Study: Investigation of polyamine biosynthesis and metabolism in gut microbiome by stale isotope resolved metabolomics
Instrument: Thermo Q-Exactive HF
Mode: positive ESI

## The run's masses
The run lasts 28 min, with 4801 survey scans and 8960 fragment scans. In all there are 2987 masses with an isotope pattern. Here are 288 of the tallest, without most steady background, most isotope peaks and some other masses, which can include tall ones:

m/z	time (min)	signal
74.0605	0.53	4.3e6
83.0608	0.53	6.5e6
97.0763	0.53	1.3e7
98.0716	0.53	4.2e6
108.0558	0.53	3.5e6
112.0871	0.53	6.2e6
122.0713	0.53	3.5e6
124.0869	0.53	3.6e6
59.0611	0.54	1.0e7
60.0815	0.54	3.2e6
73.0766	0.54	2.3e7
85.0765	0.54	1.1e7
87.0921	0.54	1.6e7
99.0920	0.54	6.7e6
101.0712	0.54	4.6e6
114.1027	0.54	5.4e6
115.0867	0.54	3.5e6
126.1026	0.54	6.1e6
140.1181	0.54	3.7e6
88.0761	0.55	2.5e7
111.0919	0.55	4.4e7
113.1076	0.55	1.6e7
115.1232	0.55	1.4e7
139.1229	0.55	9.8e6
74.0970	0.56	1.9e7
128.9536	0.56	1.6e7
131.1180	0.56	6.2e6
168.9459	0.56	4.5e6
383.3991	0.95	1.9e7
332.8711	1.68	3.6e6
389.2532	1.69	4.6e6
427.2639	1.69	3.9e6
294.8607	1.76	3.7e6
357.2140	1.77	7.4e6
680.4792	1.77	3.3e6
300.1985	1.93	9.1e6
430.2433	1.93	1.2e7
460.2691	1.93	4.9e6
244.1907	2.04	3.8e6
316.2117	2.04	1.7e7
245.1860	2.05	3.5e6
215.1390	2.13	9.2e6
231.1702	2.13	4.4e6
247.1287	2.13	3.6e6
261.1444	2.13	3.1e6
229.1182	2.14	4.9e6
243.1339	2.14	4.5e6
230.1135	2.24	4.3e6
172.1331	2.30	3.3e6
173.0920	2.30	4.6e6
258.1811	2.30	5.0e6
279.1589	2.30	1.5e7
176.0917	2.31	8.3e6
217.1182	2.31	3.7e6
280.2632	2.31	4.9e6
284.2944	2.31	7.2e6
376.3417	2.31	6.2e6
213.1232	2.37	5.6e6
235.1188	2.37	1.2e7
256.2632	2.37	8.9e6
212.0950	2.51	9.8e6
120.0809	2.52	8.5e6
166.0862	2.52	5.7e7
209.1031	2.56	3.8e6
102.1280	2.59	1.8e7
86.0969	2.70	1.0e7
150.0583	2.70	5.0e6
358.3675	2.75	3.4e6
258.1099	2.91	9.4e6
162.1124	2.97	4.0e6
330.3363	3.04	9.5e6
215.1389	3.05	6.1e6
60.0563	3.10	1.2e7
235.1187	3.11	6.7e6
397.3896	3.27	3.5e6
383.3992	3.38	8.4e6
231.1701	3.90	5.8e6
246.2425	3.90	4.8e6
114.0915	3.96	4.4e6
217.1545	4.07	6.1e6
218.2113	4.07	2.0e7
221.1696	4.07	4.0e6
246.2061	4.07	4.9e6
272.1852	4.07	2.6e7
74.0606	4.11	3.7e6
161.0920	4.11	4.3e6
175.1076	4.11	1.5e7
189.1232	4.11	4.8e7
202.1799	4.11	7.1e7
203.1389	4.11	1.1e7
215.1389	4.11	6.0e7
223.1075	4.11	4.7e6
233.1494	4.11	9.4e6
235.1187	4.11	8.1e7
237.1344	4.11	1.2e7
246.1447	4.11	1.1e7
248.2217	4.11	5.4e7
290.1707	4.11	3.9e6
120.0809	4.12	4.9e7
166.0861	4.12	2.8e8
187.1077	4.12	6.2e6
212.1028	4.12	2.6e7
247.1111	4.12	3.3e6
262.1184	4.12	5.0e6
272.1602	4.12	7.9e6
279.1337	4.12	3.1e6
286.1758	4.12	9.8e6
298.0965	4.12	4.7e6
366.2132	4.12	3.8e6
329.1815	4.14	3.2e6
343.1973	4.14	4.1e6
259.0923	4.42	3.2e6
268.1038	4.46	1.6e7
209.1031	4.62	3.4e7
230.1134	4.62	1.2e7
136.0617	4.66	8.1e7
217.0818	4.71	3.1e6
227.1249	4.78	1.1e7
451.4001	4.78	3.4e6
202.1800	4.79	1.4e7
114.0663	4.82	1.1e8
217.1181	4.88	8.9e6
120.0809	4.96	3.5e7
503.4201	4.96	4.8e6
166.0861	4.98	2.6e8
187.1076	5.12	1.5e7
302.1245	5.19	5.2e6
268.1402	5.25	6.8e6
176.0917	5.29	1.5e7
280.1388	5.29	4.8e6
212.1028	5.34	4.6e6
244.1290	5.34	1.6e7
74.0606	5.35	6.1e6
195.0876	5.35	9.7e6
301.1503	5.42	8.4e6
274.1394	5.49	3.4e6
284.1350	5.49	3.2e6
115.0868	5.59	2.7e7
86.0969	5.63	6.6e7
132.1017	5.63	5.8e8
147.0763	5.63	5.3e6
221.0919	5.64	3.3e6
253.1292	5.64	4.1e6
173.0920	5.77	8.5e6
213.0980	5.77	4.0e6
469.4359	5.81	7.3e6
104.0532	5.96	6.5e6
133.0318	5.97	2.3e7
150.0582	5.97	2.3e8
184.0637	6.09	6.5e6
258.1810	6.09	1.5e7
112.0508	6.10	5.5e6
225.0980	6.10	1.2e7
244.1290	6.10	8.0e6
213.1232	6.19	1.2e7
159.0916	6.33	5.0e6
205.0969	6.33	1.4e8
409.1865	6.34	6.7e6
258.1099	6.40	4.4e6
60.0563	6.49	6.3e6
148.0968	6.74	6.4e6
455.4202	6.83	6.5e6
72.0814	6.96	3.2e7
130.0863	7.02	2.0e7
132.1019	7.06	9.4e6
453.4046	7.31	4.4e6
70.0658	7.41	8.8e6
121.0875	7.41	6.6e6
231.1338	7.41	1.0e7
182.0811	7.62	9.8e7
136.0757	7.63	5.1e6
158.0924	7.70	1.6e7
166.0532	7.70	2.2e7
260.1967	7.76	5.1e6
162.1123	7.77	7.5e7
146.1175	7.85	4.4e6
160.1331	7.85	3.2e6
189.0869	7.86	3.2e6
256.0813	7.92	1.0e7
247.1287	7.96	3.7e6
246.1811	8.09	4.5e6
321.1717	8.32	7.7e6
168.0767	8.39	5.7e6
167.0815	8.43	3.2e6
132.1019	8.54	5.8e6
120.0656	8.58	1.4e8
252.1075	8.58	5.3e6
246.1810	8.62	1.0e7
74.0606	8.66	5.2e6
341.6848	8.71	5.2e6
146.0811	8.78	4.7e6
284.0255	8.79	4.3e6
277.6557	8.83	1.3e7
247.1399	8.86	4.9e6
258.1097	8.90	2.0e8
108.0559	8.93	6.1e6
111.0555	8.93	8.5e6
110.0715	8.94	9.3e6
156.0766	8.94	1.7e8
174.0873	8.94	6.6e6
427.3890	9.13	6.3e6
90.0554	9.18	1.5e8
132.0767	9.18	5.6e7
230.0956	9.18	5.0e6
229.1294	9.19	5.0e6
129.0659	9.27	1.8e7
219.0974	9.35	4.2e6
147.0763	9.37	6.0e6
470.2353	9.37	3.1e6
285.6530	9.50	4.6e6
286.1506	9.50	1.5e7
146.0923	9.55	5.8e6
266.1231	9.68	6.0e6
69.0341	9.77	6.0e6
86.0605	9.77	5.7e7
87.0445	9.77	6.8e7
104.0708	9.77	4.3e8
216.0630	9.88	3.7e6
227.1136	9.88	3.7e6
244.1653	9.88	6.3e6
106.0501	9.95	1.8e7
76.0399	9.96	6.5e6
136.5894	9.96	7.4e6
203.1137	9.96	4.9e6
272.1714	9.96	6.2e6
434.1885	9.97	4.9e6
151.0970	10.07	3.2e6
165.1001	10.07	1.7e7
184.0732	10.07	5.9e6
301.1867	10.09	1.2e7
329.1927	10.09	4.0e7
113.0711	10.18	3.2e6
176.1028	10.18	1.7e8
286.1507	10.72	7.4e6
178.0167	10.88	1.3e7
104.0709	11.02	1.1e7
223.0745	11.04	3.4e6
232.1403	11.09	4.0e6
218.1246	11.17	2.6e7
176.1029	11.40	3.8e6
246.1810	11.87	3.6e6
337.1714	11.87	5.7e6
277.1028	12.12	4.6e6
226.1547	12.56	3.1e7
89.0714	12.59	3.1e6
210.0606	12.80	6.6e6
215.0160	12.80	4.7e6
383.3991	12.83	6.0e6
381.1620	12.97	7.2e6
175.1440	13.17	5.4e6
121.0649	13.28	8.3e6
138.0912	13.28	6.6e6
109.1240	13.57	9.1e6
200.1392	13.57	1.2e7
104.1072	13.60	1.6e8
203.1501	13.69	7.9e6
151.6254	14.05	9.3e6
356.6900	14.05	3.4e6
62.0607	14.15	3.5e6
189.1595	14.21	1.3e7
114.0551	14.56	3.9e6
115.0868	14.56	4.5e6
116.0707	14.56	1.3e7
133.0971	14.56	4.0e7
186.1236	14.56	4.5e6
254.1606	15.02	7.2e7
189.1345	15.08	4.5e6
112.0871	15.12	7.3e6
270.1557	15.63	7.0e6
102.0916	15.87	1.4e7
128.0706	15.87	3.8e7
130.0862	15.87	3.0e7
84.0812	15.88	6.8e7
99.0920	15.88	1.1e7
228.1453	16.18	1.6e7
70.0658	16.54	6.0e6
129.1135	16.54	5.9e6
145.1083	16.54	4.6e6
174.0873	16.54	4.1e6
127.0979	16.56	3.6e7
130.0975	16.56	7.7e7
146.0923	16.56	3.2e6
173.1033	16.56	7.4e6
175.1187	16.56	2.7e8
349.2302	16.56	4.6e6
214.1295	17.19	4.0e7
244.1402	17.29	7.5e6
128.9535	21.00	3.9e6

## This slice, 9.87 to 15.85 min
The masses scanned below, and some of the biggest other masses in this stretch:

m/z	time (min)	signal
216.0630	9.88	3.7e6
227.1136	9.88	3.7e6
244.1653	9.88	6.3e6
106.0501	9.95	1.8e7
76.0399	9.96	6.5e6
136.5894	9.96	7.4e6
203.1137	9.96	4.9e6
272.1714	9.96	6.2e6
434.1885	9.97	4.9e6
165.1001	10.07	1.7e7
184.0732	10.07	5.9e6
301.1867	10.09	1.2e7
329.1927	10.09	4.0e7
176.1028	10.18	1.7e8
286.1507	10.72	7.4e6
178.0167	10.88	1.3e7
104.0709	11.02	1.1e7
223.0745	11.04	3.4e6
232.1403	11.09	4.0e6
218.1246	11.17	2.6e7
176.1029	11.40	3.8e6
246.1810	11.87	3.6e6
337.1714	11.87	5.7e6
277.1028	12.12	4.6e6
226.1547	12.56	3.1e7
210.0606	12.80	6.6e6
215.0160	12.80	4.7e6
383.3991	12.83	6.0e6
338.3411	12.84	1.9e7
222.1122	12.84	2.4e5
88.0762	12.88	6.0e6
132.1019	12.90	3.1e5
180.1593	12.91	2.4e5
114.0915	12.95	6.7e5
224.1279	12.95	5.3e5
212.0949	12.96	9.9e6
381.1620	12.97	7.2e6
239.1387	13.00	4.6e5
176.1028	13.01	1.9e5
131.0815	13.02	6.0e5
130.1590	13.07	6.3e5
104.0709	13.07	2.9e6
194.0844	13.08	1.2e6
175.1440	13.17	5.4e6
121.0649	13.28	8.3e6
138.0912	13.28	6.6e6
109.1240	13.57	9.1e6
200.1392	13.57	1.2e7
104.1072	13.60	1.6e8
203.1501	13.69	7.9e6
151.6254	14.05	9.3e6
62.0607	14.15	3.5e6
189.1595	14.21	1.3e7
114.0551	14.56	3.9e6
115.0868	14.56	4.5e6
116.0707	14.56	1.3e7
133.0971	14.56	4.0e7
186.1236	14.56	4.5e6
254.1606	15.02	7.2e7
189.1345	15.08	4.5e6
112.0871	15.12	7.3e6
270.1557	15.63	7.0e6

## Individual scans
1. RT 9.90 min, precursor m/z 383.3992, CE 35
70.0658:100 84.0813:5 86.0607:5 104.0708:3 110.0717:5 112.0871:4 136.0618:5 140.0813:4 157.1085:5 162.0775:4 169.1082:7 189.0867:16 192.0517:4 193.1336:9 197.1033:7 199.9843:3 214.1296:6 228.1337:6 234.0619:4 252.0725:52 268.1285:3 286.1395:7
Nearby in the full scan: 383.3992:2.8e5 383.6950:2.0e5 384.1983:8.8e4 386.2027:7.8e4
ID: Best ion formula, uncertain: C24H51N2O+. This ion alone may not settle the call. Estimated probability 0.89. The spectrum may be mixed.
Peak assignments: 70.0658 C4H8N+; 84.0813 C5H10N+; 86.0607 C4H8NO+

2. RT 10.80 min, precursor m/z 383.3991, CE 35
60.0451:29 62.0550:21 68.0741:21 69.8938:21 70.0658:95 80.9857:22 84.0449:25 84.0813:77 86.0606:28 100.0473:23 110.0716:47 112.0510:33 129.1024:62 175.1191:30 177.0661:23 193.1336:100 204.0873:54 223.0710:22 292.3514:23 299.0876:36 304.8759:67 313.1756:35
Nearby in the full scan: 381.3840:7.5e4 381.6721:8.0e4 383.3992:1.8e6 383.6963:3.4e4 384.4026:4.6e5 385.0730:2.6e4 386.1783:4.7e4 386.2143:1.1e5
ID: Best ion formula, uncertain: C24H51N2O+. This ion alone may not settle the call. Some main peaks are unassigned, so the spectrum may be mixed.

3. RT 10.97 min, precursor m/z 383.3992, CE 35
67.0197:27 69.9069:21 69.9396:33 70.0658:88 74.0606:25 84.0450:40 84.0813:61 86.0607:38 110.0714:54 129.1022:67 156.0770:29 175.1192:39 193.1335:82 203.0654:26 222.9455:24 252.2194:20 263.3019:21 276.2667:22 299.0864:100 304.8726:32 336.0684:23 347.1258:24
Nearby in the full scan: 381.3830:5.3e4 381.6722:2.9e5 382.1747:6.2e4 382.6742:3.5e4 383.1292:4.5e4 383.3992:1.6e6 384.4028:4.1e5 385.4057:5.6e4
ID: Best ion formula, uncertain: C24H51N2O+. This ion alone may not settle the call. Some main peaks are unassigned, so the spectrum may be mixed.

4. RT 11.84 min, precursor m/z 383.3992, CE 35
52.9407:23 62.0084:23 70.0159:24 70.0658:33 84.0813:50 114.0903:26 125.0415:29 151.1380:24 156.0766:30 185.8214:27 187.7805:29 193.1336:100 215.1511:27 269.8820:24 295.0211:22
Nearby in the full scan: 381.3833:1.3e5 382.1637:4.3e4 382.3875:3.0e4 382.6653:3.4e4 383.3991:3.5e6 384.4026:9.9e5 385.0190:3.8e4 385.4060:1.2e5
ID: Best ion formula, uncertain: C24H51N2O+. This ion alone may not settle the call. Some main peaks are unassigned, so the spectrum may be mixed.

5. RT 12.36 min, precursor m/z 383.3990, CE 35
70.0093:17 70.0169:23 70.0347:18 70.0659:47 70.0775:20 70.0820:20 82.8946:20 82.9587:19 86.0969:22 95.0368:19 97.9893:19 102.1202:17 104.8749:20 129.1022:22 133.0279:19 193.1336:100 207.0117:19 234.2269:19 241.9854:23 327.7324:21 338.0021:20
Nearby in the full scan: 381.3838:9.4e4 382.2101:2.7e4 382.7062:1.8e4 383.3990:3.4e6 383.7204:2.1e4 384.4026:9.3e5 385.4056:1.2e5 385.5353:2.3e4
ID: Best ion formula, uncertain: C24H51N2O+. This ion alone may not settle the call.

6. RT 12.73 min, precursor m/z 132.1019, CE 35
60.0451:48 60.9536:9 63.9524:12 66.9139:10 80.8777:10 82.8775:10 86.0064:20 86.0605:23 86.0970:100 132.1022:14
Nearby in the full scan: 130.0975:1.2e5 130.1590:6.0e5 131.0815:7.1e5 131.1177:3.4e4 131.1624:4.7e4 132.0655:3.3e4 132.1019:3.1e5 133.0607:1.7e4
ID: Likely formula C6H13NO2 ([M+H]+, ion C6H14NO2+). Estimated probability 0.97. Class: Carboxylic acids and derivatives.
Chance of each structure for C6H13NO2 [M+H]+: Leucine, CC(C)CC(N)C(=O)O (22%); 2-(propylamino)propanoic acid, CCCNC(C)C(=O)O (4%); Isoleucine, CCC(C)C(N)C(=O)O (4%); something else (70%)
Peak assignments: 60.0451 C2H6NO+ (C4H8O lost); 86.0605 C4H8NO+ (C2H6O lost); 86.0970 C5H12N+ (CH2O2 lost); 132.1022 C6H14NO2+ precursor

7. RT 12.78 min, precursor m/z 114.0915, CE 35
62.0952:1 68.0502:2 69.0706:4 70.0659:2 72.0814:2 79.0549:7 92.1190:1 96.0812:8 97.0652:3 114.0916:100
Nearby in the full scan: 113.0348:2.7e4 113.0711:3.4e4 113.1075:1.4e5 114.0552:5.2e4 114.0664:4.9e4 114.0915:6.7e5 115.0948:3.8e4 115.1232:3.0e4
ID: Ion formula C6H12NO+; adduct and structure open. Estimated probability 1.00.
Peak assignments: 68.0502 C4H6N+ (C2H6O lost); 69.0706 C5H9+ (CH3NO lost); 70.0659 C4H8N+ (C2H4O lost); 72.0814 C4H10N+ (C2H2O lost); 79.0549 C6H7+ (H2O + NH3 lost); 96.0812 C6H10N+ (H2O lost); 97.0652 C6H9O+ (NH3 lost); 114.0916 C6H12NO+ precursor

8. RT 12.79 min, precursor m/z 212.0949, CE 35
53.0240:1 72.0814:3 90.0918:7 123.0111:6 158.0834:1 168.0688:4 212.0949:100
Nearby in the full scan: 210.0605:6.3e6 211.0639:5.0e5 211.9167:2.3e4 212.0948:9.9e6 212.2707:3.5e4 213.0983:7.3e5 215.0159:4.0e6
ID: Ion formula C7H18NO4S+; adduct and structure open. Estimated probability 1.00. Class: Organic sulfonic acids and derivatives.
Peak assignments: 72.0814 C4H10N+; 90.0918 C4H12NO+; 123.0111 C3H7O3S+ (C4H11NO lost); 168.0688 C5H14NO3S+ (C2H4O lost); 212.0949 C7H18NO4S+ precursor

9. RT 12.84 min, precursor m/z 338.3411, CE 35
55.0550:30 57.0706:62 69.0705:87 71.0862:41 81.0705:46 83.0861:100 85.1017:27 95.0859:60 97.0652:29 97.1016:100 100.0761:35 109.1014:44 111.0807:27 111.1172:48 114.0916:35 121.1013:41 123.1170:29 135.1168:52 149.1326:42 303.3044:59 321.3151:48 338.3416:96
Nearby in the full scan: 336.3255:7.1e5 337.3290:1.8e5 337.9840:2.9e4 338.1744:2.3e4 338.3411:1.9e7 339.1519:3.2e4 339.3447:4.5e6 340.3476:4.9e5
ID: Ion formula C22H44NO+; adduct and structure open. Estimated probability 1.00. Class: Fatty Acyls.
Peak assignments: 55.0550 C4H7+; 57.0706 C4H9+; 69.0705 C5H9+; 71.0862 C5H11+; 81.0705 C6H9+; 83.0861 C6H11+; 85.1017 C6H13+; 95.0859 C7H11+; 97.0652 C6H9O+; 97.1016 C7H13+; 100.0761 C5H10NO+; 109.1014 C8H13+; 111.0807 C7H11O+; 111.1172 C8H15+; 114.0916 C6H12NO+; 121.1013 C9H13+; 123.1170 C9H15+; 135.1168 C10H15+; 149.1326 C11H17+; 303.3044 C22H39+ (H2O + NH3 lost); 321.3151 C22H41O+ (NH3 lost); 338.3416 C22H44NO+ precursor

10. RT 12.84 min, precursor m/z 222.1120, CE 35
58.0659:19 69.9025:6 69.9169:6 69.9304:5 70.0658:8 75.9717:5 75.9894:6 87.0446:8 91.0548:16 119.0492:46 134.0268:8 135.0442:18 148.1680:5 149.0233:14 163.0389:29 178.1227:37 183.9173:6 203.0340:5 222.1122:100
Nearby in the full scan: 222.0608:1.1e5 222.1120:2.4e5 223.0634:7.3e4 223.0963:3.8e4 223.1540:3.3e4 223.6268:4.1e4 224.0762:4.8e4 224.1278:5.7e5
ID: Ion formula C12H16NO3+; adduct and structure open. Estimated probability 1.00.
Chance of each structure for C12H16NO3 [M]+: C[N+](C)(C)CC(=O)c1ccc(C(=O)O)cc1 (in silico) (9%); C[N+](C)(C)C(C(=O)O)C(=O)c1ccccc1 (in silico) (7%); something else (84%)
Peak assignments: 58.0659 C3H8N+; 70.0658 C4H8N+; 87.0446 C4H7O2+; 91.0548 C7H7+; 119.0492 C8H7O+; 135.0442 C8H7O2+ (C4H9NO lost); 149.0233 C8H5O3+ (C4H11N lost); 163.0389 C9H7O3+ (C3H9N lost); 178.1227 C11H16NO+ (CO2 lost); 222.1122 C12H16NO3+ precursor

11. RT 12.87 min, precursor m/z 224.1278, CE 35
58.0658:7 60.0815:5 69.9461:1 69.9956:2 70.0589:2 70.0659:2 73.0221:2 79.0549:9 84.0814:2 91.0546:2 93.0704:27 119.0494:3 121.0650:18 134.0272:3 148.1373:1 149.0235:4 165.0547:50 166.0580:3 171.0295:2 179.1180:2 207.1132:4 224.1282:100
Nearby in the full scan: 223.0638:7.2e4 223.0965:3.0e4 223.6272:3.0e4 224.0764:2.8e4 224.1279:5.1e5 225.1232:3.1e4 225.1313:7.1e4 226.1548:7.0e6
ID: Ion formula C12H18NO3+; adduct and structure open. Estimated probability 1.00.
Chance of each structure for C12H18NO3 [M]+: tyrosine betaine, C[N+](C)(C)C(Cc1ccc(O)cc1)C(=O)O (10%); C[N+](C)(C)CC(OC(=O)O)c1ccccc1 (in silico) (5%); something else (85%)
Peak assignments: 58.0658 C3H8N+; 60.0815 C3H10N+; 70.0659 C4H8N+; 79.0549 C6H7+; 84.0814 C5H10N+; 91.0546 C7H7+; 93.0704 C7H9+; 119.0494 C8H7O+; 121.0650 C8H9O+; 165.0547 C9H9O3+ (C3H9N lost); 224.1282 C12H18NO3+ precursor

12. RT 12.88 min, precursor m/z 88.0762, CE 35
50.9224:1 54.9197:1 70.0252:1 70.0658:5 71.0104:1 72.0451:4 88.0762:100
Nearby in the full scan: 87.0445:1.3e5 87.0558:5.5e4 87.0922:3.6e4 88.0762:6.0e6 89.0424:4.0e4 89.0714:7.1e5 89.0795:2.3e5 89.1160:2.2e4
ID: Ion formula C4H10NO+; adduct and structure open. Estimated probability 0.91.
Chance of each structure for C4H9NO [M+H]+: Dimethylacetamide, CC(=O)N(C)C (33%); Butyramide, CCCC(N)=O (14%); Isobutyramide, CC(C)C(N)=O (11%); 3-aminobut-3-en-1-ol, C=C(N)CCO (4%); 3-iminobutan-1-ol, CC(=N)CCO (4%); something else (34%)
Peak assignments: 70.0658 C4H8N+ (H2O lost); 72.0451 C3H6NO+ (CH4 lost); 88.0762 C4H10NO+ precursor

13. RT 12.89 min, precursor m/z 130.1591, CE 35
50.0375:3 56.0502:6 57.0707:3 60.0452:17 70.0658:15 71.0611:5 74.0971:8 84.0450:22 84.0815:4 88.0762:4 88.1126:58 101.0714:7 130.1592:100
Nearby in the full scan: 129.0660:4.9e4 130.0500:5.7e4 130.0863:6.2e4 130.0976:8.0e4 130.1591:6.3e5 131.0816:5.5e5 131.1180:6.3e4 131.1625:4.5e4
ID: Ion formula C8H20N+; adduct and structure open. Estimated probability 0.97. Class: Organonitrogen compounds.
Peak assignments: 57.0707 C4H9+ (C4H11N lost); 74.0971 C4H12N+ (C4H8 lost); 88.1126 C5H14N+ (C3H6 lost); 130.1592 C8H20N+ precursor

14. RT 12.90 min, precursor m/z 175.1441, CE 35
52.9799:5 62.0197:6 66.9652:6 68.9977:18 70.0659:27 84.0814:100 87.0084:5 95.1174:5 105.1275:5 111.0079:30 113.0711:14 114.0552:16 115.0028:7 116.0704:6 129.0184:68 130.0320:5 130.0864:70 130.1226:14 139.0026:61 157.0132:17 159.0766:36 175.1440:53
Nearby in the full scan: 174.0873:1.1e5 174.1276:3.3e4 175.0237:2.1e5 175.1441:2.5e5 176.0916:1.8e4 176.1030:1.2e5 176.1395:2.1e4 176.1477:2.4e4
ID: Ion formula C8H19N2O2+; adduct and structure open. Estimated probability 0.94. Class: Carboxylic acids and derivatives.
Peak assignments: 68.9977 C3HO2+; 70.0659 C4H8N+; 84.0814 C5H10N+ (C3H9NO2 lost); 113.0711 C5H9N2O+; 116.0704 C5H10NO2+ (C3H9N lost); 130.0864 C6H12NO2+ (C2H7N lost); 130.1226 C7H16NO+ (CH3NO lost); 175.1440 C8H19N2O2+ precursor

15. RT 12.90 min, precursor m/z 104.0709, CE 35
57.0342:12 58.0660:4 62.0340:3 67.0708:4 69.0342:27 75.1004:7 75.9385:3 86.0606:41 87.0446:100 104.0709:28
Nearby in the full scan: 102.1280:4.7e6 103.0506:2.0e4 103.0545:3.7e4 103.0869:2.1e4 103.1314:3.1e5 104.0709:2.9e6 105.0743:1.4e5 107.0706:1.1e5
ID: Likely formula C4H9NO2 ([M+H]+, ion C4H10NO2+). Estimated probability 0.94.
Chance of each structure for C4H9NO2 [M+H]+: gamma-Aminobutyric acid, NCCCC(=O)O (40%); something else (60%)
Peak assignments: 57.0342 C3H5O+ (CH5NO lost); 69.0342 C4H5O+ (H2O + NH3 lost); 86.0606 C4H8NO+ (H2O lost); 87.0446 C4H7O2+ (NH3 lost); 104.0709 C4H10NO2+ precursor

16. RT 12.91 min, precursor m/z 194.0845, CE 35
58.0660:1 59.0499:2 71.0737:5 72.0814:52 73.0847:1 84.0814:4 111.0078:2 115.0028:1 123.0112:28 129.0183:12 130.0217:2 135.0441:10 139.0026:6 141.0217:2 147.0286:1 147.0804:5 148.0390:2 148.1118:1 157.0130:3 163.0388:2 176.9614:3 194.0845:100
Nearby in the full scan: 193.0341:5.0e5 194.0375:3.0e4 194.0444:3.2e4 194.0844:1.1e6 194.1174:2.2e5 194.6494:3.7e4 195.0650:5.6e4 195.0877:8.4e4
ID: Ion formula C7H16NO3S+; adduct and structure open. This ion alone may not settle the call. Estimated probability 0.98.
Peak assignments: 72.0814 C4H10N+; 84.0814 C5H10N+; 123.0112 C3H7O3S+ (C4H9N lost); 194.0845 C7H16NO3S+ precursor

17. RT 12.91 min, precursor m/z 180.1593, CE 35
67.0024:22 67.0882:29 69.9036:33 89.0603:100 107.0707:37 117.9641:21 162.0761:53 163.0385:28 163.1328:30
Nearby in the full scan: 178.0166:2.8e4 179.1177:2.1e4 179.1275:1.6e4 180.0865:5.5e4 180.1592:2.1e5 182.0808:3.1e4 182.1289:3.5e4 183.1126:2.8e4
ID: Best ion formula, uncertain: C8H22NO3+.

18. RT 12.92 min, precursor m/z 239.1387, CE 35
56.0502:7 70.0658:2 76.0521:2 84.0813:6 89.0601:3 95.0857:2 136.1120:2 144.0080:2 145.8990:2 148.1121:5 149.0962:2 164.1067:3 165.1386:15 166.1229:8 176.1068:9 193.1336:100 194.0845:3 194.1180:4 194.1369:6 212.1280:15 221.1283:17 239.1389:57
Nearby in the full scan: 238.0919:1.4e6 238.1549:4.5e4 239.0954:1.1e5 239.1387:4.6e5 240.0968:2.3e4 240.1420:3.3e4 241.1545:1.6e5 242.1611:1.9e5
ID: Ion formula C12H19N2O3+; adduct and structure open. Estimated probability 0.98. Class: Carboxylic acids and derivatives.
Chance of each structure for C12H18N2O3 [M+H]+: O=C(O)C1C2CNCC(C2)C2CCCC(=O)N21 (4%); 2-amino-6-(2-formyl-5-methylpyrrol-1-yl)hexanoic acid, Cc1ccc(C=O)n1CCCCC(N)C(=O)O (in silico) (4%); O=C(O)C1CC2(CN1)CC1(CCCC1)NC2=O (3%); something else (89%)
Peak assignments: 56.0502 C3H6N+; 84.0813 C5H10N+; 148.1121 C10H14N+ (C2H5NO3 lost); 165.1386 C10H17N2+ (C2H2O3 lost); 166.1229 C10H16NO+ (C2H3NO2 lost); 176.1068 C11H14NO+ (CH5NO2 lost); 193.1336 C11H17N2O+ (CH2O2 lost); 212.1280 C11H18NO3+ (HCN lost); 221.1283 C12H17N2O2+ (H2O lost); 239.1389 C12H19N2O3+ precursor

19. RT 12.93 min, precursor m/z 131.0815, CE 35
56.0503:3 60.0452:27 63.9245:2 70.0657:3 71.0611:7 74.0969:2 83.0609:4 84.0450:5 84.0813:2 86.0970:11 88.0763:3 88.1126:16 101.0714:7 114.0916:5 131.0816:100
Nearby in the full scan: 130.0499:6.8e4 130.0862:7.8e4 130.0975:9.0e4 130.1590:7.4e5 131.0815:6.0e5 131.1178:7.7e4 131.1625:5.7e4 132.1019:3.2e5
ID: Ion formula C5H11N2O2+; adduct and structure open. Estimated probability 0.94.
Peak assignments: 56.0503 C3H6N+ (C2H5NO2 lost); 60.0452 C2H6NO+ (C3H5NO lost); 70.0657 C4H8N+ (CH3NO2 lost); 71.0611 C3H7N2+ (C2H4O2 lost); 83.0609 C4H7N2+ (CH4O2 lost); 84.0450 C4H6NO+ (CH5NO lost); 88.0763 C4H10NO+ (HNCO lost); 101.0714 C4H9N2O+ (CH2O lost); 131.0816 C5H11N2O2+ precursor

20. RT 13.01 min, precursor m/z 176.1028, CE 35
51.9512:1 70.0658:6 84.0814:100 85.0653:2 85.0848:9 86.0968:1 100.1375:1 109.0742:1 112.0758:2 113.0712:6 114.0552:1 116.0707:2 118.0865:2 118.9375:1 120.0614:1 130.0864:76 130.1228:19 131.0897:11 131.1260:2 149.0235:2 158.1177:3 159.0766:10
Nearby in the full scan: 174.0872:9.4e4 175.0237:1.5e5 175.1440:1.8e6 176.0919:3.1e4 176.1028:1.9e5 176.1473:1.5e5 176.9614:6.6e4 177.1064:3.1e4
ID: Likely formula C6H13N3O3 ([M+H]+, ion C6H14N3O3+). Estimated probability 0.86. Class: Carboxylic acids and derivatives. The spectrum may be mixed.
Peak assignments: 70.0658 C4H8N+; 84.0814 C5H10N+ (CH4N2O3 lost); 113.0712 C5H9N2O+ (CH5NO2 lost); 159.0766 C6H11N2O3+ (NH3 lost)

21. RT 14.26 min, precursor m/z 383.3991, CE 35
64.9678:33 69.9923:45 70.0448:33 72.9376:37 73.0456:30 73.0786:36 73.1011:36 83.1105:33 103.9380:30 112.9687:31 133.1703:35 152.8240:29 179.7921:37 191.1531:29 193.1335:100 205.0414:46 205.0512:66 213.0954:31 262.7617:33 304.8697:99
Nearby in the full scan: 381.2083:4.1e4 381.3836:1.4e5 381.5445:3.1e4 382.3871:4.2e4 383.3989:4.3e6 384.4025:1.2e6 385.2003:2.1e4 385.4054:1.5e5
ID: Best ion formula, uncertain: C24H51N2O+. This ion alone may not settle the call. Some main peaks are unassigned, so the spectrum may be mixed.

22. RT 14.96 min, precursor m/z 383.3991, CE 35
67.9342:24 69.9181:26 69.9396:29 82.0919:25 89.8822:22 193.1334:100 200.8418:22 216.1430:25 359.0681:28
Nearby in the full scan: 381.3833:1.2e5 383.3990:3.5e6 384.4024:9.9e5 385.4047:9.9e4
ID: Best ion formula, uncertain: C24H51N2O+. This ion alone may not settle the call. Some main peaks are unassigned, so the spectrum may be mixed.

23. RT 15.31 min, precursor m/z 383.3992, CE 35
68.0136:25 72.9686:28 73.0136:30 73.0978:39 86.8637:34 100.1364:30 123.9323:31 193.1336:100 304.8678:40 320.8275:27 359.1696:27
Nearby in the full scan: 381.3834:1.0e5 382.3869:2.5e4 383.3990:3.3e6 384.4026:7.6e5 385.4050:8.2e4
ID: Best ion formula, uncertain: C24H51N2O+. This ion alone may not settle the call. Some main peaks are unassigned, so the spectrum may be mixed.

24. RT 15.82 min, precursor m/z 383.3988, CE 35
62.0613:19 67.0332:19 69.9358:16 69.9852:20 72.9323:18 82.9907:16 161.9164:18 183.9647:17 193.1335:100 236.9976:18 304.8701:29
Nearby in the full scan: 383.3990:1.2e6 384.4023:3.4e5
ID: Formula candidates: C24H51N2O+, score 0.11. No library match.

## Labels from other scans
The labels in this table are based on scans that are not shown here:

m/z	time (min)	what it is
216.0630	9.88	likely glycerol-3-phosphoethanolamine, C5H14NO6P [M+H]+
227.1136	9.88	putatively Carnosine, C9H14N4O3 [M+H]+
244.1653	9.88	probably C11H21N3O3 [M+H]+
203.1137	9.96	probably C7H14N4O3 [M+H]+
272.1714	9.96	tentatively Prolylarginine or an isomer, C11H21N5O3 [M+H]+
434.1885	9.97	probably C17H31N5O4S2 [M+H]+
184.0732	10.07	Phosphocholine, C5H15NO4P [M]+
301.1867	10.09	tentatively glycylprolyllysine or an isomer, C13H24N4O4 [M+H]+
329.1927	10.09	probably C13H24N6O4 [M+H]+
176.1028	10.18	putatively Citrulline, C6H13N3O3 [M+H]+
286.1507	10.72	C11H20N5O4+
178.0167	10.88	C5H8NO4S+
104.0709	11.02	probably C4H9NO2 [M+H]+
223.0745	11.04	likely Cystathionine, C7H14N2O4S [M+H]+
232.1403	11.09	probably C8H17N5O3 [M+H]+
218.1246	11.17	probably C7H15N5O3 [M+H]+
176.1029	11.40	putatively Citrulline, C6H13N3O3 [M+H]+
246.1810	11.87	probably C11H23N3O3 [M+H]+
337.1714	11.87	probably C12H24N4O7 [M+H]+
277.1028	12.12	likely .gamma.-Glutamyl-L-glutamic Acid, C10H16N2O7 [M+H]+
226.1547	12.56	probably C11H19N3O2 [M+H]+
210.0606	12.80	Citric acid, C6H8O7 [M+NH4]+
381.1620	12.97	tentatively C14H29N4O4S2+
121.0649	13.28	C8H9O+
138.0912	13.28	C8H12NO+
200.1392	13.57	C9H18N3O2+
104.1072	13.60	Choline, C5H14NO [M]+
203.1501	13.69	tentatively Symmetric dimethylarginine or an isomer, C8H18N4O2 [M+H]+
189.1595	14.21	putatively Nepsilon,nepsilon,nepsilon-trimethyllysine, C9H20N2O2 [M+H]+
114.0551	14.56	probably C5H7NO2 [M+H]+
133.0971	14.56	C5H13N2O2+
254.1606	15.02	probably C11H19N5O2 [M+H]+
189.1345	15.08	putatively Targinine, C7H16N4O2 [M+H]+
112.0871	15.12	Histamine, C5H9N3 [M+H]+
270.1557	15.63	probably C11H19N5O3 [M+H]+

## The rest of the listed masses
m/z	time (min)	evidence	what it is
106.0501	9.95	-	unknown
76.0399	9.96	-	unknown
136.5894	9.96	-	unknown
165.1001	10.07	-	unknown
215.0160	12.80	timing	probably [M+Na]+ of the molecule that gives 210.0606 (Citric acid)
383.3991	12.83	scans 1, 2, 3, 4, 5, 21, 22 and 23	tentatively C24H51N2O+ (the spectrum may be mixed)
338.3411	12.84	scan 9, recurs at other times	C22H44NO+ (perhaps background, or a peak's tail)
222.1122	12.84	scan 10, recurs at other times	C12H16NO3+ (perhaps background, or a peak's tail)
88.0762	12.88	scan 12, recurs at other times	C4H10NO+ (perhaps background, or a peak's tail)
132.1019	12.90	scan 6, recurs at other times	probably C6H13NO2 [M+H]+ (perhaps background, or a peak's tail)
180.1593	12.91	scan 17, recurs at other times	tentatively C8H22NO3+ (perhaps background, or a peak's tail)
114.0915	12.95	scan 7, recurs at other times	C6H12NO+ (perhaps background, or a peak's tail)
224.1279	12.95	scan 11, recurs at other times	C12H18NO3+ (perhaps background, or a peak's tail)
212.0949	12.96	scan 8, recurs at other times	C7H18NO4S+ (perhaps background, or a peak's tail)
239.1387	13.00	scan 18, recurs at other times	C12H19N2O3+ (perhaps background, or a peak's tail)
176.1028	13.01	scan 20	probably C6H13N3O3 [M+H]+ (the spectrum may be mixed)
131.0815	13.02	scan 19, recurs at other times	C5H11N2O2+ (perhaps background, or a peak's tail)
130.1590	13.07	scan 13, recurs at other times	C8H20N+ (perhaps background, or a peak's tail)
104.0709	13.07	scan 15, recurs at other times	probably C4H9NO2 [M+H]+ (perhaps background, or a peak's tail)
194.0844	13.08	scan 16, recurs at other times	probably C7H16NO3S+ (perhaps background, or a peak's tail)
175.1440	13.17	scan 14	C8H19N2O2+
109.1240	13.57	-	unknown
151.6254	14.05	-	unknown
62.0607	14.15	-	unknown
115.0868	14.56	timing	probably [M+H-H2O]+ of the molecule that gives 133.0971 (C5H12N2O2)
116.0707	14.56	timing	probably [M+H-NH3]+ of the molecule that gives 133.0971 (C5H12N2O2)
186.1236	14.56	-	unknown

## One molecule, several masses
- At 12.80 min, 2 masses probably come from one molecule, Citric acid (C6H8O7): 210.0606 [M+NH4]+ and 215.0160 [M+Na]+.
- At 14.56 min, 3 masses probably come from one molecule, C5H12N2O2: 133.0971 [M+H]+, 115.0868 [M+H-H2O]+ and 116.0707 [M+H-NH3]+.